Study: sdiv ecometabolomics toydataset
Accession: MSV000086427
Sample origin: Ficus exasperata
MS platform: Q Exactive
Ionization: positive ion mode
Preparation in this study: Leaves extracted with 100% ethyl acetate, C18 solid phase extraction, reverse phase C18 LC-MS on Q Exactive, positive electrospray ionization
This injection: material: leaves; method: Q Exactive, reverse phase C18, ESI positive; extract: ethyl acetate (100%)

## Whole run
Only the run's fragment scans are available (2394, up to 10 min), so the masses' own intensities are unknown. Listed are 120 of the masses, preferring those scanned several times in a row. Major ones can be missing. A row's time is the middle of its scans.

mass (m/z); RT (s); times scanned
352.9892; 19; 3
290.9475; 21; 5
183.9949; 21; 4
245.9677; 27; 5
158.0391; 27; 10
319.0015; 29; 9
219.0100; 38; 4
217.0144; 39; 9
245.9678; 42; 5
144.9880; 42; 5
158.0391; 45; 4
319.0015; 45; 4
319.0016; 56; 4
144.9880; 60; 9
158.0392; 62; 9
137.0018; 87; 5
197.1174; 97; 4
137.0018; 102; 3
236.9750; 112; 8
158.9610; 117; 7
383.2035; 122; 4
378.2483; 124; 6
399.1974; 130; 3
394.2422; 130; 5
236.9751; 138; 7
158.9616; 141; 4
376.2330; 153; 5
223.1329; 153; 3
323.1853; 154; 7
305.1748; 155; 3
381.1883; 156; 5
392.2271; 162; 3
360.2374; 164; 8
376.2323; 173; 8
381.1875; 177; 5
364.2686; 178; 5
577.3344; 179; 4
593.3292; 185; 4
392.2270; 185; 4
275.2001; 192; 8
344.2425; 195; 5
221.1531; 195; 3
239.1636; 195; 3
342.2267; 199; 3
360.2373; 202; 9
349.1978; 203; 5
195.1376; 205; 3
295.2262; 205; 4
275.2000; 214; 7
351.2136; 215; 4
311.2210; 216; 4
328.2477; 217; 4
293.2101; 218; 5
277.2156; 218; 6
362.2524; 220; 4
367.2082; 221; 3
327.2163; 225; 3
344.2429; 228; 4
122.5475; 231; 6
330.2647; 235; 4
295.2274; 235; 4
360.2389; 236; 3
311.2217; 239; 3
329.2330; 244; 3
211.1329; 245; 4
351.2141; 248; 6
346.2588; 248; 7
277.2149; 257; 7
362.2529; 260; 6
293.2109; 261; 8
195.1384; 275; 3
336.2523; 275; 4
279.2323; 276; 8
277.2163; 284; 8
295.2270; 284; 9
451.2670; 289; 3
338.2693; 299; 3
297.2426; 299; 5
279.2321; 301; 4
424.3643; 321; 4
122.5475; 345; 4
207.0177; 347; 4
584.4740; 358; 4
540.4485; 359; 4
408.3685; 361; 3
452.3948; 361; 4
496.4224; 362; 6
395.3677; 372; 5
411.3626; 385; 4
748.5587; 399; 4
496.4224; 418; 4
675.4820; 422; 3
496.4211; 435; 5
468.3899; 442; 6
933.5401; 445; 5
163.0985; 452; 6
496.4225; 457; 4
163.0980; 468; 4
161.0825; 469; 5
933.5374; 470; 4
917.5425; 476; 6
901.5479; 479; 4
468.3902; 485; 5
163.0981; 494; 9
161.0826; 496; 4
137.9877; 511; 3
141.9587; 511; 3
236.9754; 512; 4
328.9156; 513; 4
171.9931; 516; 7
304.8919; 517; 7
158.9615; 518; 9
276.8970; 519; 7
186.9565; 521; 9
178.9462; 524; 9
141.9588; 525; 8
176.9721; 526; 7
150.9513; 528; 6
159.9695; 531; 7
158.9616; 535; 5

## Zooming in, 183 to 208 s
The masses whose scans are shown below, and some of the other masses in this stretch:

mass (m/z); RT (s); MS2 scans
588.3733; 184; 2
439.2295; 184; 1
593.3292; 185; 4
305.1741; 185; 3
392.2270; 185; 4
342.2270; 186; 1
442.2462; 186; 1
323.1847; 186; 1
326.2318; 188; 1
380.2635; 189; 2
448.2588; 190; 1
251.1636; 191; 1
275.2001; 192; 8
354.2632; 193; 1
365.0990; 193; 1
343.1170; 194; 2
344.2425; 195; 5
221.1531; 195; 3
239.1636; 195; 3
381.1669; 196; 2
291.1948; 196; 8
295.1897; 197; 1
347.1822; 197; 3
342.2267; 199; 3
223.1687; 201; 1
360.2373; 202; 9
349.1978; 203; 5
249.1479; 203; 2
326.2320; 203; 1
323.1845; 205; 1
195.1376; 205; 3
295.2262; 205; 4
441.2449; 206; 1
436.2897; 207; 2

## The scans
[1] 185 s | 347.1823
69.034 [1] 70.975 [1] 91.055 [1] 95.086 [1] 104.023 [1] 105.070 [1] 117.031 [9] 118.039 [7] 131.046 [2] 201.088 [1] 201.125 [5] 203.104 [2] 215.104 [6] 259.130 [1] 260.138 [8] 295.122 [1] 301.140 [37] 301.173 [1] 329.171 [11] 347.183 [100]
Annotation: Ion formula C20H27O5+; adduct and structure open. This scan alone may not settle the call.

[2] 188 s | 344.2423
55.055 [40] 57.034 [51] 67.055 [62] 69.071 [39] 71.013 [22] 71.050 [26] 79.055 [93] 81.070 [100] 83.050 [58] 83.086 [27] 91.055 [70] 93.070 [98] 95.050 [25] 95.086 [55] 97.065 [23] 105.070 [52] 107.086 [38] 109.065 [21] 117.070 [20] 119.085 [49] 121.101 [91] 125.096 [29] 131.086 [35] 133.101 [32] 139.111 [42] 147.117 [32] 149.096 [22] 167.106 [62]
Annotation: Ion C18H34NO5+, likely [M+NH4]+ of C18H30O5; structure open. Confidence 0.97.
Fragment ions:
- m/z 55.055 C4H7+
- m/z 57.034 C3H5O+
- m/z 67.055 C5H7+
- m/z 69.071 C5H9+
- m/z 71.013 C3H3O2+
- m/z 71.050 C4H7O+
- m/z 79.055 C6H7+
- m/z 81.070 C6H9+
- m/z 83.050 C5H7O+
- m/z 83.086 C6H11+
- m/z 91.055 C7H7+
- m/z 93.070 C7H9+
- m/z 95.050 C6H7O+
- m/z 95.086 C7H11+
- m/z 97.065 C6H9O+
- m/z 105.070 C8H9+
- m/z 107.086 C8H11+
- m/z 109.065 C7H9O+
- m/z 117.070 C9H9+
- m/z 119.085 C9H11+
- m/z 121.101 C9H13+
- m/z 125.096 C8H13O+
- m/z 131.086 C10H11+
- m/z 133.101 C10H13+
- m/z 139.111 C9H15O+
- m/z 147.117 C11H15+
- m/z 149.096 C10H13O+
- m/z 167.106 C10H15O2+

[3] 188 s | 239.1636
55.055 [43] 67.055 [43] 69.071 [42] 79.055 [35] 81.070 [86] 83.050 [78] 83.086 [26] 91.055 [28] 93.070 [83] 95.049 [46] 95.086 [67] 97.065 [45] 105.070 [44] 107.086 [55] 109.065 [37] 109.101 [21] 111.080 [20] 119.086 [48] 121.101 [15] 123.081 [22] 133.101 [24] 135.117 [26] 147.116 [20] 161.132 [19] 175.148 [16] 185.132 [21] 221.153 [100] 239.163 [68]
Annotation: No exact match. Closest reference: FA 18:4;O ([M+H]+ 293.2111), shifted by -54.0470 (-C4H6). Formula C14H22O3, [M+H]+. The formula is firmer than the structure.
Fragment ions:
- m/z 55.055 C4H7+
- m/z 67.055 C5H7+
- m/z 69.071 C5H9+
- m/z 79.055 C6H7+
- m/z 81.070 C6H9+
- m/z 83.050 C5H7O+
- m/z 83.086 C6H11+
- m/z 91.055 C7H7+
- m/z 93.070 C7H9+
- m/z 95.049 C6H7O+
- m/z 95.086 C7H11+
- m/z 97.065 C6H9O+
- m/z 105.070 C8H9+
- m/z 107.086 C8H11+
- m/z 109.065 C7H9O+
- m/z 109.101 C8H13+
- m/z 111.080 C7H11O+
- m/z 119.086 C9H11+
- m/z 121.101 C9H13+
- m/z 123.081 C8H11O+
- m/z 133.101 C10H13+
- m/z 135.117 C10H15+
- m/z 147.116 C11H15+ (C3H8O3 lost)
- m/z 161.132 C12H17+ (C2H6O3 lost)
- m/z 175.148 C13H19+ (CH2O2 + H2O lost)
- m/z 221.153 C14H21O2+ (H2O lost)
- m/z 239.163 C14H23O3+ precursor

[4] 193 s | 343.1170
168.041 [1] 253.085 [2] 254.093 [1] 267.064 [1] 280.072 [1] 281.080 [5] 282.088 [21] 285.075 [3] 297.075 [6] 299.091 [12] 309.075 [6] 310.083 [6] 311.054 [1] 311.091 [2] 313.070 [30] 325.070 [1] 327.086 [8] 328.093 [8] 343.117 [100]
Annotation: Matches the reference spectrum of Scutellarein tetramethyl ether. Formula C19H18O6, ion [M+H]+, structure c1cc(OC)ccc1-c1cc(=O)c2c(OC)c(OC)c(OC)cc2o1. Could also be zapotin (COc1cccc(OC)c1-c1cc(=O)c2c(OC)c(OC)ccc2o1). Class: Phenylpropanoids and polyketides > Flavonoids.
Fragment ions:
- m/z 253.085 C16H13O3+ (C3H6O3 lost)
- m/z 267.064 C16H11O4+ (C3H8O2 lost)
- m/z 281.080 C17H13O4+ (C2H6O2 lost)
- m/z 285.075 C16H13O5+ (C3H6O lost)
- m/z 297.075 C17H13O5+ (C2H6O lost)
- m/z 299.091 C17H15O5+ (C2H4O lost)
- m/z 309.075 C18H13O5+
- m/z 311.091 C18H15O5+ (CH4O lost)
- m/z 313.070 C17H13O6+ (C2H6 lost)
- m/z 327.086 C18H15O6+ (CH4 lost)
- m/z 343.117 C19H19O6+ precursor

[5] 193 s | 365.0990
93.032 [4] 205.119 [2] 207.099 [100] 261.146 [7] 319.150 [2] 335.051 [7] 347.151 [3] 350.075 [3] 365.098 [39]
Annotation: Elutes with scan 4, and together they fit one molecule, C19H18O6, as [M+H]+ there and [M+Na]+ here. That would make the ion C19H18NaO6+.

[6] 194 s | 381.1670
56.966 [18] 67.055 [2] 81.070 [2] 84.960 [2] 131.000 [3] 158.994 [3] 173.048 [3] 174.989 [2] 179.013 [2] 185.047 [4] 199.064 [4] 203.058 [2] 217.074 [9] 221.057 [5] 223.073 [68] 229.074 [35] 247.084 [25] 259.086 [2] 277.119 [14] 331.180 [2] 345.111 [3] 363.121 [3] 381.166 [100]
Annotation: Tentative composition C18H30KO6+. Another ion of the same compound would help confirm this.

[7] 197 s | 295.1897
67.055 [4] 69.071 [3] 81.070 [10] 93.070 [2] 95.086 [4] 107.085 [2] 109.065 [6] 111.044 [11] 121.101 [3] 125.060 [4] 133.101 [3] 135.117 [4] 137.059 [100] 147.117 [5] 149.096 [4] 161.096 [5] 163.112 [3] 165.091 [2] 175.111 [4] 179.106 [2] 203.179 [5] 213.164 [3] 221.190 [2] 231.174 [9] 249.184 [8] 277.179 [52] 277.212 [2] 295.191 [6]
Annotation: Ion C17H27O4+, likely [M+H]+ of C17H26O4; structure open. Confidence 0.84.
Fragment ions:
- m/z 81.070 C6H9+
- m/z 95.086 C7H11+
- m/z 109.065 C7H9O+
- m/z 111.044 C6H7O2+
- m/z 137.059 C8H9O2+
- m/z 147.117 C11H15+
- m/z 161.096 C11H13O+
- m/z 175.111 C12H15O+
- m/z 203.179 C15H23+ (C2H4O4 lost)
- m/z 231.174 C16H23O+ (CH2O2 + H2O lost)
- m/z 249.184 C16H25O2+ (CH2O2 lost)
- m/z 277.179 C17H25O3+ (H2O lost)
- m/z 295.191 C17H27O4+ precursor

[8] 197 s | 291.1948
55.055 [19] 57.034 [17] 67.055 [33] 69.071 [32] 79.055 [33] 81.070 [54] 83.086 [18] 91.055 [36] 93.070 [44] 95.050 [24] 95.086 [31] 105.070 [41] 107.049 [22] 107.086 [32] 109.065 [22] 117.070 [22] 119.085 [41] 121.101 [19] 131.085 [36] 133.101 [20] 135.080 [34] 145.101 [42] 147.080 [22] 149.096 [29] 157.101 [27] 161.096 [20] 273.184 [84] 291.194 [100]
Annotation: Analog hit: FA 18:2;O3 | [M+H-2H2O]+ | delta -2.0157 | -H2. Ion formula C18H27O3+. The scaffold is a hypothesis.
Fragment ions:
- m/z 55.055 C4H7+
- m/z 67.055 C5H7+
- m/z 69.071 C5H9+
- m/z 79.055 C6H7+
- m/z 81.070 C6H9+
- m/z 83.086 C6H11+
- m/z 91.055 C7H7+
- m/z 93.070 C7H9+
- m/z 95.050 C6H7O+
- m/z 95.086 C7H11+
- m/z 105.070 C8H9+
- m/z 107.049 C7H7O+
- m/z 107.086 C8H11+
- m/z 109.065 C7H9O+
- m/z 117.070 C9H9+
- m/z 119.085 C9H11+
- m/z 121.101 C9H13+
- m/z 131.085 C10H11+
- m/z 133.101 C10H13+
- m/z 135.080 C9H11O+
- m/z 145.101 C11H13+
- m/z 147.080 C10H11O+
- m/z 149.096 C10H13O+
- m/z 157.101 C12H13+
- m/z 161.096 C11H13O+
- m/z 273.184 C18H25O2+ (H2O lost)
- m/z 291.194 C18H27O3+ precursor

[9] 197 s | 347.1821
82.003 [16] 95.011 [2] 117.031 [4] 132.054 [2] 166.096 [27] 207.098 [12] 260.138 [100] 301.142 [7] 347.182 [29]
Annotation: Tentative composition C20H27O5+. This scan alone may not settle the call. Some main peaks are unassigned, so the spectrum may be mixed.

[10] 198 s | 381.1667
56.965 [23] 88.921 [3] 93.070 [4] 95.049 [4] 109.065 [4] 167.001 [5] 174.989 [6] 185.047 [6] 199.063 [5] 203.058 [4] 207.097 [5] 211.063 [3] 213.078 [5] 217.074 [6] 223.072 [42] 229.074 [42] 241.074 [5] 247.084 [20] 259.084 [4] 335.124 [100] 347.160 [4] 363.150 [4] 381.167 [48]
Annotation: Ion C18H30KO6+, likely [M+K]+ of C18H30O6; structure open. Another ion of the same compound would help confirm this. Confidence 0.88.
Fragment ions:
- m/z 93.070 C7H9+
- m/z 95.049 C6H7O+
- m/z 109.065 C7H9O+
- m/z 213.078 C10H13O5+
- m/z 223.072 C10H16KO3+
- m/z 335.124 C16H24KO5+ (C2H6O lost)
- m/z 381.167 C18H30KO6+ precursor

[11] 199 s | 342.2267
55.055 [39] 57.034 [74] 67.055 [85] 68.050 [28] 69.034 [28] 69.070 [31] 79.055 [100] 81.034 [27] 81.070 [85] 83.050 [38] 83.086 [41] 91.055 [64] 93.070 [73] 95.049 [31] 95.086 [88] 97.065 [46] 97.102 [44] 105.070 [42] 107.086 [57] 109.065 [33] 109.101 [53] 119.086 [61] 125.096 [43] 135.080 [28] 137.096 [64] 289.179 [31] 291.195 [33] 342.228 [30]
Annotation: Ion formula C18H32NO5+; adduct and structure open. Confidence 0.99.
Fragment ions:
- m/z 55.055 C4H7+
- m/z 57.034 C3H5O+
- m/z 67.055 C5H7+
- m/z 69.034 C4H5O+
- m/z 69.070 C5H9+
- m/z 79.055 C6H7+
- m/z 81.034 C5H5O+
- m/z 81.070 C6H9+
- m/z 83.050 C5H7O+
- m/z 83.086 C6H11+
- m/z 91.055 C7H7+
- m/z 93.070 C7H9+
- m/z 95.049 C6H7O+
- m/z 95.086 C7H11+
- m/z 97.065 C6H9O+
- m/z 97.102 C7H13+
- m/z 105.070 C8H9+
- m/z 107.086 C8H11+
- m/z 109.065 C7H9O+
- m/z 109.101 C8H13+
- m/z 119.086 C9H11+
- m/z 125.096 C8H13O+
- m/z 135.080 C9H11O+
- m/z 137.096 C9H13O+
- m/z 289.179 C18H25O3+ (2 H2O + NH3 lost)
- m/z 342.228 C18H32NO5+ precursor

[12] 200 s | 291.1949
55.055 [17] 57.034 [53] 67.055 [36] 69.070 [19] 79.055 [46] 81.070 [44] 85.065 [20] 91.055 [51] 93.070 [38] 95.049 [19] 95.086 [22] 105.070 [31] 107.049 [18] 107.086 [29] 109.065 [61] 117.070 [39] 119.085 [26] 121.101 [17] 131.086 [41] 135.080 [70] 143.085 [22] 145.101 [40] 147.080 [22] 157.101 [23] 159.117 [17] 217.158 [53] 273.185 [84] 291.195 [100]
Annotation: Ion formula C18H27O3+; adduct and structure open. Confidence 1.00.
Fragment ions:
- m/z 55.055 C4H7+
- m/z 57.034 C3H5O+
- m/z 67.055 C5H7+
- m/z 69.070 C5H9+
- m/z 79.055 C6H7+
- m/z 81.070 C6H9+
- m/z 85.065 C5H9O+
- m/z 91.055 C7H7+
- m/z 93.070 C7H9+
- m/z 95.049 C6H7O+
- m/z 95.086 C7H11+
- m/z 105.070 C8H9+
- m/z 107.049 C7H7O+
- m/z 107.086 C8H11+
- m/z 109.065 C7H9O+
- m/z 117.070 C9H9+
- m/z 119.085 C9H11+
- m/z 121.101 C9H13+
- m/z 131.086 C10H11+
- m/z 135.080 C9H11O+
- m/z 143.085 C11H11+
- m/z 145.101 C11H13+
- m/z 147.080 C10H11O+
- m/z 157.101 C12H13+
- m/z 159.117 C12H15+
- m/z 217.158 C15H21O+ (C3H6O2 lost)
- m/z 273.185 C18H25O2+ (H2O lost)
- m/z 291.195 C18H27O3+ precursor

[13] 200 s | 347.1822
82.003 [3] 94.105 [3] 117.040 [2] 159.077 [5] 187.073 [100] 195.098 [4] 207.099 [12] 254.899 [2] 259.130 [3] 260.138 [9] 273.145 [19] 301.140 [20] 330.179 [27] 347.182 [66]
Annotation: Tentative composition C20H27O5+. This scan alone may not settle the call. Some main peaks are unassigned, so the spectrum may be mixed.

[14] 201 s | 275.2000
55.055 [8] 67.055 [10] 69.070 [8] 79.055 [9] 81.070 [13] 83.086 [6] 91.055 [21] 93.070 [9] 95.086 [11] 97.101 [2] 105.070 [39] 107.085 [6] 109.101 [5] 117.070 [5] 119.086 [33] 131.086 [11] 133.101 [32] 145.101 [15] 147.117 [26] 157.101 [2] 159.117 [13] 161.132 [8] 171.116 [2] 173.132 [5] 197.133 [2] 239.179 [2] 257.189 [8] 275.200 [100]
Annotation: Ion formula C18H27O2+; adduct and structure open. Confidence 1.00. Likely class: Fatty Acyls.
Fragment ions:
- m/z 55.055 C4H7+
- m/z 67.055 C5H7+
- m/z 69.070 C5H9+
- m/z 79.055 C6H7+
- m/z 81.070 C6H9+
- m/z 83.086 C6H11+
- m/z 91.055 C7H7+
- m/z 93.070 C7H9+
- m/z 95.086 C7H11+
- m/z 97.101 C7H13+
- m/z 105.070 C8H9+
- m/z 107.085 C8H11+
- m/z 109.101 C8H13+
- m/z 117.070 C9H9+
- m/z 119.086 C9H11+
- m/z 131.086 C10H11+
- m/z 133.101 C10H13+
- m/z 145.101 C11H13+
- m/z 147.117 C11H15+
- m/z 157.101 C12H13+
- m/z 159.117 C12H15+
- m/z 161.132 C12H17+
- m/z 171.116 C13H15+
- m/z 173.132 C13H17+
- m/z 197.133 C15H17+
- m/z 239.179 C18H23+ (2 H2O lost)
- m/z 257.189 C18H25O+ (H2O lost)
- m/z 275.200 C18H27O2+ precursor

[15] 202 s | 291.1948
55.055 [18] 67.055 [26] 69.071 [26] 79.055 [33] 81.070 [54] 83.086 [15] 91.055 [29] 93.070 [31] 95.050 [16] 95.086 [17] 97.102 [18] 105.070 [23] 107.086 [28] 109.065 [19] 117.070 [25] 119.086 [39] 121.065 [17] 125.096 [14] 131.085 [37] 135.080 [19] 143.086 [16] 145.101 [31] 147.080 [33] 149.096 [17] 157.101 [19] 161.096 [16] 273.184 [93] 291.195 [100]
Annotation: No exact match. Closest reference: FA 18:2;O3 ([M+H-2H2O]+ 293.2111), shifted by -2.0157 (-H2). That gives C18H27O3+. The formula is firmer than the structure.
Fragment ions:
- m/z 55.055 C4H7+
- m/z 67.055 C5H7+
- m/z 69.071 C5H9+
- m/z 79.055 C6H7+
- m/z 81.070 C6H9+
- m/z 83.086 C6H11+
- m/z 91.055 C7H7+
- m/z 93.070 C7H9+
- m/z 95.050 C6H7O+
- m/z 95.086 C7H11+
- m/z 97.102 C7H13+
- m/z 105.070 C8H9+
- m/z 107.086 C8H11+
- m/z 109.065 C7H9O+
- m/z 117.070 C9H9+
- m/z 119.086 C9H11+
- m/z 121.065 C8H9O+
- m/z 125.096 C8H13O+
- m/z 131.085 C10H11+
- m/z 135.080 C9H11O+
- m/z 143.086 C11H11+
- m/z 145.101 C11H13+
- m/z 147.080 C10H11O+
- m/z 149.096 C10H13O+
- m/z 157.101 C12H13+
- m/z 161.096 C11H13O+
- m/z 273.184 C18H25O2+ (H2O lost)
- m/z 291.195 C18H27O3+ precursor

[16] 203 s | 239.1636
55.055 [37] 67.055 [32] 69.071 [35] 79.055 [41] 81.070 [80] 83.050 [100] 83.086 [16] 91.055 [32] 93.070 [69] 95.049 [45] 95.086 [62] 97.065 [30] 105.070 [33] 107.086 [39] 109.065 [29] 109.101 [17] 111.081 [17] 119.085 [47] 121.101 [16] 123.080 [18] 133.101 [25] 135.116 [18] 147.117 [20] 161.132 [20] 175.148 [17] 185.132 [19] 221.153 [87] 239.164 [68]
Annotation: Ion formula C14H23O3+; adduct and structure open. Confidence 0.99.
Fragment ions:
- m/z 55.055 C4H7+
- m/z 67.055 C5H7+
- m/z 69.071 C5H9+
- m/z 79.055 C6H7+
- m/z 81.070 C6H9+
- m/z 83.050 C5H7O+
- m/z 83.086 C6H11+
- m/z 91.055 C7H7+
- m/z 93.070 C7H9+
- m/z 95.049 C6H7O+
- m/z 95.086 C7H11+
- m/z 97.065 C6H9O+
- m/z 105.070 C8H9+
- m/z 107.086 C8H11+
- m/z 109.065 C7H9O+
- m/z 109.101 C8H13+
- m/z 111.081 C7H11O+
- m/z 119.085 C9H11+
- m/z 121.101 C9H13+
- m/z 123.080 C8H11O+
- m/z 133.101 C10H13+
- m/z 135.116 C10H15+
- m/z 147.117 C11H15+ (C3H8O3 lost)
- m/z 161.132 C12H17+ (C2H6O3 lost)
- m/z 175.148 C13H19+ (CH2O2 + H2O lost)
- m/z 185.132 C14H17+ (3 H2O lost)
- m/z 221.153 C14H21O2+ (H2O lost)
- m/z 239.164 C14H23O3+ precursor

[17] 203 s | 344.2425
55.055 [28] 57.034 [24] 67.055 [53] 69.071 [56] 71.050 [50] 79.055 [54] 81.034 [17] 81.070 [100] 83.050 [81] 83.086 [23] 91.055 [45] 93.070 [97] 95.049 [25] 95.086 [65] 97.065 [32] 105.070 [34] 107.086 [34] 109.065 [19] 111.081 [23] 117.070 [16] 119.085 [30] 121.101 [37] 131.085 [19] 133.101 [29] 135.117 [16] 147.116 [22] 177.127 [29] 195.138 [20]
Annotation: Ion C18H34NO5+, likely [M+NH4]+ of C18H30O5; structure open. Confidence 0.96.
Fragment ions:
- m/z 55.055 C4H7+
- m/z 57.034 C3H5O+
- m/z 67.055 C5H7+
- m/z 69.071 C5H9+
- m/z 71.050 C4H7O+
- m/z 79.055 C6H7+
- m/z 81.034 C5H5O+
- m/z 81.070 C6H9+
- m/z 83.050 C5H7O+
- m/z 83.086 C6H11+
- m/z 91.055 C7H7+
- m/z 93.070 C7H9+
- m/z 95.049 C6H7O+
- m/z 95.086 C7H11+
- m/z 97.065 C6H9O+
- m/z 105.070 C8H9+
- m/z 107.086 C8H11+
- m/z 109.065 C7H9O+
- m/z 111.081 C7H11O+
- m/z 117.070 C9H9+
- m/z 119.085 C9H11+
- m/z 121.101 C9H13+
- m/z 131.085 C10H11+
- m/z 133.101 C10H13+
- m/z 135.117 C10H15+
- m/z 147.116 C11H15+
- m/z 177.127 C12H17O+
- m/z 195.138 C12H19O2+

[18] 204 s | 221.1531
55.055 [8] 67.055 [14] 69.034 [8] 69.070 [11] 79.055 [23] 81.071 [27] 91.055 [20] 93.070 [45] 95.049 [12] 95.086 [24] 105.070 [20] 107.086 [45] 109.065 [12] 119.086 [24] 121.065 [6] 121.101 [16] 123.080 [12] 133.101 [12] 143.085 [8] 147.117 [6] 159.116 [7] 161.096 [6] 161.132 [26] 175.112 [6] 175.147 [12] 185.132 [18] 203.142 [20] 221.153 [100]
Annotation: This mass peaks at the same time as that of scan 3, and together they fit one molecule, C14H22O3, as [M+H]+ there and [M+H-H2O]+ here. That would make the ion C14H21O2+.
Fragment ions:
- m/z 55.055 C4H7+
- m/z 67.055 C5H7+
- m/z 69.034 C4H5O+
- m/z 69.070 C5H9+
- m/z 79.055 C6H7+
- m/z 81.071 C6H9+
- m/z 91.055 C7H7+
- m/z 93.070 C7H9+
- m/z 95.049 C6H7O+
- m/z 95.086 C7H11+
- m/z 105.070 C8H9+
- m/z 107.086 C8H11+
- m/z 109.065 C7H9O+
- m/z 119.086 C9H11+
- m/z 121.065 C8H9O+
- m/z 121.101 C9H13+
- m/z 123.080 C8H11O+ (C6H10O lost)
- m/z 133.101 C10H13+ (C4H8O2 lost)
- m/z 143.085 C11H11+
- m/z 147.117 C11H15+ (C3H6O2 lost)
- m/z 159.116 C12H15+ (C2H6O2 lost)
- m/z 161.096 C11H13O+ (C3H8O lost)
- m/z 161.132 C12H17+ (C2H4O2 lost)
- m/z 175.112 C12H15O+ (C2H6O lost)
- m/z 175.147 C13H19+ (CH2O2 lost)
- m/z 185.132 C14H17+ (2 H2O lost)
- m/z 203.142 C14H19O+ (H2O lost)
- m/z 221.153 C14H21O2+ precursor

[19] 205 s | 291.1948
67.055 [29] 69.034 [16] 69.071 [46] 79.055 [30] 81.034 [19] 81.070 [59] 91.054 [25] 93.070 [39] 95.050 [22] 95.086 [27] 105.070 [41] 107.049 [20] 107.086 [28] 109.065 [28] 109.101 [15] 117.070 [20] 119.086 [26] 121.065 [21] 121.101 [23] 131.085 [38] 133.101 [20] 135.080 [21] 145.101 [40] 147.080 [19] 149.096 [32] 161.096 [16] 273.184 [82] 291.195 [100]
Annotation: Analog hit: FA 18:3;O2 | [M+H-H2O]+ | delta -2.0157 | -H2. That gives C18H27O3+. Treat the relationship as a lead only.
Fragment ions:
- m/z 67.055 C5H7+
- m/z 69.034 C4H5O+
- m/z 69.071 C5H9+
- m/z 79.055 C6H7+
- m/z 81.034 C5H5O+
- m/z 81.070 C6H9+
- m/z 91.054 C7H7+
- m/z 93.070 C7H9+
- m/z 95.050 C6H7O+
- m/z 95.086 C7H11+
- m/z 105.070 C8H9+
- m/z 107.049 C7H7O+
- m/z 107.086 C8H11+
- m/z 109.065 C7H9O+
- m/z 109.101 C8H13+
- m/z 117.070 C9H9+
- m/z 119.086 C9H11+
- m/z 121.065 C8H9O+
- m/z 121.101 C9H13+
- m/z 131.085 C10H11+
- m/z 133.101 C10H13+
- m/z 135.080 C9H11O+
- m/z 145.101 C11H13+
- m/z 147.080 C10H11O+
- m/z 149.096 C10H13O+
- m/z 161.096 C11H13O+
- m/z 273.184 C18H25O2+ (H2O lost)
- m/z 291.195 C18H27O3+ precursor

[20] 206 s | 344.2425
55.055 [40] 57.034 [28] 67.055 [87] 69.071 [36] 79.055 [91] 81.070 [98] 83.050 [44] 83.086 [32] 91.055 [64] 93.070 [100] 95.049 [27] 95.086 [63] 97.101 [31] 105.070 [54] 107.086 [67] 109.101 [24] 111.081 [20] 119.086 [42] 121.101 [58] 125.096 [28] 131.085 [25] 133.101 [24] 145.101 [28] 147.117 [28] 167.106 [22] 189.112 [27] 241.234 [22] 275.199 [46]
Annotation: Ion C18H34NO5+, likely [M+NH4]+ of C18H30O5; structure open. Confidence 0.97.
Fragment ions:
- m/z 55.055 C4H7+
- m/z 57.034 C3H5O+
- m/z 67.055 C5H7+
- m/z 69.071 C5H9+
- m/z 79.055 C6H7+
- m/z 81.070 C6H9+
- m/z 83.050 C5H7O+
- m/z 83.086 C6H11+
- m/z 91.055 C7H7+
- m/z 93.070 C7H9+
- m/z 95.049 C6H7O+
- m/z 95.086 C7H11+
- m/z 97.101 C7H13+
- m/z 105.070 C8H9+
- m/z 107.086 C8H11+
- m/z 109.101 C8H13+
- m/z 111.081 C7H11O+
- m/z 119.086 C9H11+
- m/z 121.101 C9H13+
- m/z 125.096 C8H13O+
- m/z 131.085 C10H11+
- m/z 133.101 C10H13+
- m/z 145.101 C11H13+
- m/z 147.117 C11H15+
- m/z 167.106 C10H15O2+
- m/z 189.112 C9H17O4+

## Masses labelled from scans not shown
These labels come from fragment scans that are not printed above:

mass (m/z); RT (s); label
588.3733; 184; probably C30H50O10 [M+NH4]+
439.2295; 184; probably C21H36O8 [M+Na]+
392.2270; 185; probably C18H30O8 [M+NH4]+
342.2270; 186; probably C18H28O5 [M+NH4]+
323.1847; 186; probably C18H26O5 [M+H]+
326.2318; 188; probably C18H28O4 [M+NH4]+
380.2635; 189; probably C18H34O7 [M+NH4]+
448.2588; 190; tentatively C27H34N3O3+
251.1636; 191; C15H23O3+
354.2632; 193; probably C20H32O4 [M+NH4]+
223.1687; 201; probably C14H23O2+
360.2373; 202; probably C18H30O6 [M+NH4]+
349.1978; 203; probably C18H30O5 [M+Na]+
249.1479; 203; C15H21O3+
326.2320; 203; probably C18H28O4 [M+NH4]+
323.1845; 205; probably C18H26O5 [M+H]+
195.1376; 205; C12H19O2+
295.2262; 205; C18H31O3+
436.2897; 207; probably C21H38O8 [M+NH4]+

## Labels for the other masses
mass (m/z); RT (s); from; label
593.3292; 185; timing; probably [M+Na]+ of the molecule that gives 588.3733 (C30H50O10)
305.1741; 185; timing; probably [M+H-H2O]+ of the molecule that gives 323.1847 (C18H26O5)
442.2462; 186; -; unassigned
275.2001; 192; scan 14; C18H27O2+
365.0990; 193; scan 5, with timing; probably [M+Na]+ of the molecule that gives 343.1170 (putatively Scutellarein tetramethyl ether or an isomer)
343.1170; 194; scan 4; putatively Scutellarein tetramethyl ether or an isomer, C19H18O6 [M+H]+
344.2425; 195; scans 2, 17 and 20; probably C18H30O5 [M+NH4]+
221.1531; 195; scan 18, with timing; probably [M+H-H2O]+ of the molecule that gives 239.1636 (C14H22O3)
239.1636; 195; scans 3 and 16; probably C14H22O3 [M+H]+
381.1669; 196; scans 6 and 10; probably C18H30O6 [M+K]+
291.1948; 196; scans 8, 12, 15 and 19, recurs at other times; C18H27O3+ (perhaps background, or a peak's tail)
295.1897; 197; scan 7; probably C17H26O4 [M+H]+
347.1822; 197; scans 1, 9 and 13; probably C20H27O5+
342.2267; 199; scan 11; C18H32NO5+
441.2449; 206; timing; probably [M+Na]+ of the molecule that gives 436.2897 (C21H38O8)

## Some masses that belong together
- At 184 s, 2 masses probably come from one molecule, C30H50O10: 588.3733 [M+NH4]+ and 593.3292 [M+Na]+.
- At 186 s, 2 masses probably come from one molecule, C18H26O5: 323.1847 [M+H]+ and 305.1741 [M+H-H2O]+.
- At 194 s, 2 masses probably come from one molecule, putatively Scutellarein tetramethyl ether or an isomer (C19H18O6): 343.1170 [M+H]+ and 365.0990 [M+Na]+.
- At 195 s, 2 masses probably come from one molecule, C14H22O3: 239.1636 [M+H]+ and 221.1531 [M+H-H2O]+.
- At 207 s, 2 masses probably come from one molecule, C21H38O8: 436.2897 [M+NH4]+ and 441.2449 [M+Na]+.